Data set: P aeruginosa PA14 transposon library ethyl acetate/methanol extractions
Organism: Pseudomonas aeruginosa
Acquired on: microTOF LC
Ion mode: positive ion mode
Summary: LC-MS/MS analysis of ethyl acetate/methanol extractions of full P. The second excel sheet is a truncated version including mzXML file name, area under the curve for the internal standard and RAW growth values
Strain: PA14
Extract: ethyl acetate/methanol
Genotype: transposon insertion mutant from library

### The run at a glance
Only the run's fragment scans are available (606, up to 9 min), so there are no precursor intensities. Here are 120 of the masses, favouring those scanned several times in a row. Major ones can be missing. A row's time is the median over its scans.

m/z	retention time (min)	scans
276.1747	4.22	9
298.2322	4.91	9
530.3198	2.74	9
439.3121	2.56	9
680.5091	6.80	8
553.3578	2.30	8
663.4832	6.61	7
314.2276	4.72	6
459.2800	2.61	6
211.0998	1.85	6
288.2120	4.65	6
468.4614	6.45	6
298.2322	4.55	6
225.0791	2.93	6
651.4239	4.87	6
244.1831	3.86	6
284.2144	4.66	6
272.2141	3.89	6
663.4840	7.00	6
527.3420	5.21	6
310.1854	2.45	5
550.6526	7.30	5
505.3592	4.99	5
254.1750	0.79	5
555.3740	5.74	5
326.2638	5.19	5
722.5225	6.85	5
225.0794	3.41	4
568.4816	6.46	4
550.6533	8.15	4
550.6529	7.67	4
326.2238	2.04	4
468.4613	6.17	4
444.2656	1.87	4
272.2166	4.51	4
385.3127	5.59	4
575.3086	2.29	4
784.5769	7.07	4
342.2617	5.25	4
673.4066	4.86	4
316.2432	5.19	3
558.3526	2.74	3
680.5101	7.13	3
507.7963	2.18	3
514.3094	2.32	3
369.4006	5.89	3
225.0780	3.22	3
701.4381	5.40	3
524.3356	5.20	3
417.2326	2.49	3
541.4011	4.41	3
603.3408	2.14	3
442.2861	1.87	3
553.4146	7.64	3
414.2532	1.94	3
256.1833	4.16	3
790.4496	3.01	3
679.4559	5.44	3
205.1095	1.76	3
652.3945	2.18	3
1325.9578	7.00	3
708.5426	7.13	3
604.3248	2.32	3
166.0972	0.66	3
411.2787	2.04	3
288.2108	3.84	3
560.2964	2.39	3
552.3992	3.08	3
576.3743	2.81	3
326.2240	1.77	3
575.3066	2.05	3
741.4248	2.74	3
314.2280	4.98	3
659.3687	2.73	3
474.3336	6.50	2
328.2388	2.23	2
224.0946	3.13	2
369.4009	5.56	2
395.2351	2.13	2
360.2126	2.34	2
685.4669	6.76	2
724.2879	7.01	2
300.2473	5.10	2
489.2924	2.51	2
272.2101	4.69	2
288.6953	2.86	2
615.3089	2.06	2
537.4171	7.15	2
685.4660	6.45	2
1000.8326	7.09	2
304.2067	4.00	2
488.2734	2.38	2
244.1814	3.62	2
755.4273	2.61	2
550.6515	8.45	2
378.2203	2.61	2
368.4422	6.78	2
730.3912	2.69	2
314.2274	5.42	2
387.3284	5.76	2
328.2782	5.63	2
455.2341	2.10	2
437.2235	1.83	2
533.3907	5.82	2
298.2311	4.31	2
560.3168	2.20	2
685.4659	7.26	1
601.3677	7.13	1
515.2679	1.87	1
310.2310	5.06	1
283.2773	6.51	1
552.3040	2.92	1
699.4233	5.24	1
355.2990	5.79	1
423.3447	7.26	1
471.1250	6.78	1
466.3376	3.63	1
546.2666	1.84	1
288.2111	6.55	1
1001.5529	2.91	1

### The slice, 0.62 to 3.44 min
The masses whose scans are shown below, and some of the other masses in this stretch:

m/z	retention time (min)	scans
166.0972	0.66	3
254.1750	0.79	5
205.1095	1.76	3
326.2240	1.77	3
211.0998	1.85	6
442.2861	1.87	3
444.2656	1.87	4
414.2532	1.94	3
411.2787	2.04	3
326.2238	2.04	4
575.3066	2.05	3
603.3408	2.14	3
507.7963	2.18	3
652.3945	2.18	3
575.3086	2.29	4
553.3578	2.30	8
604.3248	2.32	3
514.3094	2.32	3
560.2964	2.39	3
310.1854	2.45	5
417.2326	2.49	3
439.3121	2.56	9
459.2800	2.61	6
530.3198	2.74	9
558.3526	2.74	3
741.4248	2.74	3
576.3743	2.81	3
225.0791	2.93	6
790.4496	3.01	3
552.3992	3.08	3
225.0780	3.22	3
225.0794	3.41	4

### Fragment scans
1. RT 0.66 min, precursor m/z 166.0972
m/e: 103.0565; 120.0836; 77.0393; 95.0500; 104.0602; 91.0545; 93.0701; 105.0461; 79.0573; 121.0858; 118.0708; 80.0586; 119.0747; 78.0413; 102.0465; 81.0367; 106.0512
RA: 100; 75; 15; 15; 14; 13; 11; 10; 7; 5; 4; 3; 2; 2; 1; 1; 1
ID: Ion formula probably C8H12N3O+. A better scan would help confirm this. Much of the strong signal is not assigned to this ion.

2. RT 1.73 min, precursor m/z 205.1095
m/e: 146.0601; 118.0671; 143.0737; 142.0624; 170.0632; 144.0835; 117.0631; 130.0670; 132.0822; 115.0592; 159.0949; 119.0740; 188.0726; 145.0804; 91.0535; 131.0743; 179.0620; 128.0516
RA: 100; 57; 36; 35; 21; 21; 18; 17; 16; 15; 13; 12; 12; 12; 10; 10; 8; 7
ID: Probably not a sample metabolite as such: calcium adduct ion, CaC6H19N3O2+. A better scan would help confirm this.

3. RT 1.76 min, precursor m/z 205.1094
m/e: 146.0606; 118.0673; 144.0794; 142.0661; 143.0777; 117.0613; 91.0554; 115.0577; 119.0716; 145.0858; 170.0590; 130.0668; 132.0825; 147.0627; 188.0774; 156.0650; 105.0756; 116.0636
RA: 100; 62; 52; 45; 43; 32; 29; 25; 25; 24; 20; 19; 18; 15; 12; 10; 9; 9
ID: Probably not a sample metabolite as such: calcium adduct ion, CaC6H19N3O2+.

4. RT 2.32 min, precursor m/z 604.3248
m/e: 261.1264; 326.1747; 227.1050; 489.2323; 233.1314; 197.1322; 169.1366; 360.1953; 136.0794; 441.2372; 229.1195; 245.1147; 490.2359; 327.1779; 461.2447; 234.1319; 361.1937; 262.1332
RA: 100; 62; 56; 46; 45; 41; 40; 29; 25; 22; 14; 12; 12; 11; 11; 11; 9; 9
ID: Tentatively CC(C)C(N)C(=O)N1CCCC1C(=O)NC(Cc1ccc(O)cc1)C(=O)N1CCCC1C(=O)NC(CCC(N)=O)C(=O)O or a related isomer (C29H42N6O8, [M+H]+). Class: Polypeptides. What was isolated is the M+1 isotope of that ion.

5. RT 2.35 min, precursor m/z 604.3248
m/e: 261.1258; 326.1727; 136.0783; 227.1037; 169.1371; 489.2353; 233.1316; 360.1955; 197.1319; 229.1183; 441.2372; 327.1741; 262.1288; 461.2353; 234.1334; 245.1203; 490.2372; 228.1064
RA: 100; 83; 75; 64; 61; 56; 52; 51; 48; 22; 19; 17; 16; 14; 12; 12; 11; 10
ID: Ion formula probably C29H43N6O8+. What was isolated is the M+1 isotope of that ion.

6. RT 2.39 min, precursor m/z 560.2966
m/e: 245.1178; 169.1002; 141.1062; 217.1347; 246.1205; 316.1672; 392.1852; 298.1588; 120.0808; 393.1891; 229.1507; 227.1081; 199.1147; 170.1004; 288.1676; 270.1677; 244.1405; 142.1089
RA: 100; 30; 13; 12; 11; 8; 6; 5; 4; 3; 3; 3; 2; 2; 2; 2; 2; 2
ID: C24H42N5O10+; most likely C24H41N5O10 as [M+H]+. No structure assigned. A better scan would help confirm this.
Assigned peaks: m/z 245.1178 C15H17O3+; m/z 217.1347 C13H17N2O+; m/z 169.1002 C13H13+
Structure candidates for C24H41N5O10 [M+H]+, most likely first: CCC(C)C(NC(=O)C(CCC(=O)O)NC(=O)C(N)C(C)O)C(=O)N1CCCC1C(=O)NC(C(=O)O)C(C)O (in silico): 0.09; CC(C)CC(NC(=O)C(CCC(=O)O)NC(=O)C(N)C(C)O)C(=O)N1CCCC1C(=O)NC(C(=O)O)C(C)O (in silico): 0.05; other: 0.86

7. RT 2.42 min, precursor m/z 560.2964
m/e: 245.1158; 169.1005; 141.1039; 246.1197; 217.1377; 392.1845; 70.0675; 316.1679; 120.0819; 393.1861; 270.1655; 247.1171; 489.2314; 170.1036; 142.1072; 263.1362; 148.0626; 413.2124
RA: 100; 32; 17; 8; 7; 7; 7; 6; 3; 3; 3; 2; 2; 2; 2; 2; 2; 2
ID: C24H42N5O10+; most likely C24H41N5O10 as [M+H]+. No structure assigned. Class: Polypeptides. A better scan would help confirm this.
Assigned peaks: m/z 169.1005 C13H13+; m/z 141.1039 C7H13N2O+
Structure candidates for C24H41N5O10 [M+H]+, most likely first: CCC(C)C(NC(=O)C(CCC(=O)O)NC(=O)C(N)C(C)O)C(=O)N1CCCC1C(=O)NC(C(=O)O)C(C)O (in silico): 0.10; CC(C)CC(NC(=O)C(CCC(=O)O)NC(=O)C(N)C(C)O)C(=O)N1CCCC1C(=O)NC(C(=O)O)C(C)O (in silico): 0.06; other: 0.84

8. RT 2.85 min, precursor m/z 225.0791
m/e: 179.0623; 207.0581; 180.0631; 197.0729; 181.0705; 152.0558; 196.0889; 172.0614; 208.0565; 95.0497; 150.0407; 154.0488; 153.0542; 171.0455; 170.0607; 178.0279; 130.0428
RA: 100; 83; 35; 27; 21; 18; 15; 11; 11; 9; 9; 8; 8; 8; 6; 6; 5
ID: Ion formula probably C12H9N4O+. Much of the strong signal is not assigned to this ion.

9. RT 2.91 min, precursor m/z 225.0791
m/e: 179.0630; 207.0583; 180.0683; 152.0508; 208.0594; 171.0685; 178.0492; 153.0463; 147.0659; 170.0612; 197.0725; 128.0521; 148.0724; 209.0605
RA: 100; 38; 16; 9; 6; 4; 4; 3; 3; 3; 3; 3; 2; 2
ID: Ion formula probably C12H9N4O+. Much of the strong signal is not assigned to this ion.

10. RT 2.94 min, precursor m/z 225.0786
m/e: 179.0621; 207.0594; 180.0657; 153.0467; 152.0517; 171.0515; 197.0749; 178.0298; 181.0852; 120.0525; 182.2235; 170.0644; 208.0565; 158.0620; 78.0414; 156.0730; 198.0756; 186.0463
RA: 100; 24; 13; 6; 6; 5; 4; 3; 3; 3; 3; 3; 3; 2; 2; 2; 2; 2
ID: Ion formula probably C12H9N4O+.

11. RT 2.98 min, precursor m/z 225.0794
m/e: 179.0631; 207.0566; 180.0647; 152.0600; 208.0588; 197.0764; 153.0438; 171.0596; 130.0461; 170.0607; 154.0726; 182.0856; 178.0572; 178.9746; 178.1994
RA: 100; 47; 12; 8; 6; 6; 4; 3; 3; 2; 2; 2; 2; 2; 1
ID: Ion formula probably C12H9N4O+. Much of the strong signal is not assigned to this ion.

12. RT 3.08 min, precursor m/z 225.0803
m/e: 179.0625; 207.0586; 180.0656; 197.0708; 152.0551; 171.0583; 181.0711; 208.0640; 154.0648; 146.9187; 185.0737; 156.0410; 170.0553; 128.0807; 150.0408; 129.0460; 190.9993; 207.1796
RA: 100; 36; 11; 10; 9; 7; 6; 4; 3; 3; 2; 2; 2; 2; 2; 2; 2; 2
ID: Ion formula probably C12H9N4O+. Much of the strong signal is not assigned to this ion.

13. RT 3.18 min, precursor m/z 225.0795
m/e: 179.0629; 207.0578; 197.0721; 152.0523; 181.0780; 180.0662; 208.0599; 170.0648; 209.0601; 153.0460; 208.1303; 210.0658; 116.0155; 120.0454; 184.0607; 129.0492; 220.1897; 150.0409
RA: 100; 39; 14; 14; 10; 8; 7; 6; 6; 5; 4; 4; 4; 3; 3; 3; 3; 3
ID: Ion formula probably C12H9N4O+. Much of the strong signal is not assigned to this ion.

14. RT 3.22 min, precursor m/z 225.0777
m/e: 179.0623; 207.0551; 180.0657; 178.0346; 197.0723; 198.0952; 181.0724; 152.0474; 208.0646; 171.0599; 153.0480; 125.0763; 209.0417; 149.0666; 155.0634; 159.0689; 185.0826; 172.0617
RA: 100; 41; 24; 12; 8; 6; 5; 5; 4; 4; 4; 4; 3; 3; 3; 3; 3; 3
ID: Ion formula probably C12H9N4O+. A better scan would help confirm this. Much of the strong signal is not assigned to this ion.

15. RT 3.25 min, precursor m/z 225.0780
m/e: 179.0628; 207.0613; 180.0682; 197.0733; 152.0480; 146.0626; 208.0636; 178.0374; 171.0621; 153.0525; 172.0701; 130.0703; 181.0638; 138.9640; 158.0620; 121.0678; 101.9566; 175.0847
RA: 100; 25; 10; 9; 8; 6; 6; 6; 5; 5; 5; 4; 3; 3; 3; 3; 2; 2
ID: Ion formula probably C12H9N4O+. Much of the strong signal is not assigned to this ion.

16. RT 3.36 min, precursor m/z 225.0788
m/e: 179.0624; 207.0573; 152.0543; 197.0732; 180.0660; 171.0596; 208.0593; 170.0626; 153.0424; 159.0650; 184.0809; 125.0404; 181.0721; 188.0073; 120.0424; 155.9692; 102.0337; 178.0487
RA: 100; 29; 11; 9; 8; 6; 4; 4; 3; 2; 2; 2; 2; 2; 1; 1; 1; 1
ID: Ion formula probably C12H9N4O+. Much of the strong signal is not assigned to this ion.

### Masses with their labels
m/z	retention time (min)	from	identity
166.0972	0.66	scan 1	tentatively C8H12N3O+ (the spectrum may be mixed)
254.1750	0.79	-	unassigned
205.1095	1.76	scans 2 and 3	probably a calcium adduct ion
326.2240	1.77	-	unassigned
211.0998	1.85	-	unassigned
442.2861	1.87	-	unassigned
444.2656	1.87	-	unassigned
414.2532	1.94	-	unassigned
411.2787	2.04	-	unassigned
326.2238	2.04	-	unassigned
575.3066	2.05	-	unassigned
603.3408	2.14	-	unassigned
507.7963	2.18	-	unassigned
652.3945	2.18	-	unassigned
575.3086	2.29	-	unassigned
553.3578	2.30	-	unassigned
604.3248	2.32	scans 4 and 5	perhaps an isotope peak of C29H43N6O8+
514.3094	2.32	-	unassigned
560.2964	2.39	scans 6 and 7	probably C24H41N5O10 [M+H]+
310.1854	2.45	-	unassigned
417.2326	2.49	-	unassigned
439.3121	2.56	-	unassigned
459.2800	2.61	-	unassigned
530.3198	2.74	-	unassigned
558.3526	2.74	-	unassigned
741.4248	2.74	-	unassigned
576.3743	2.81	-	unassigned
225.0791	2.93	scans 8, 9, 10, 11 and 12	tentatively C12H9N4O+ (the spectrum may be mixed)
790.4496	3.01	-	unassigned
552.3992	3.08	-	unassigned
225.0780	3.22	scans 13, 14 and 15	tentatively C12H9N4O+ (the spectrum may be mixed)
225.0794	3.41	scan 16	tentatively C12H9N4O+ (the spectrum may be mixed)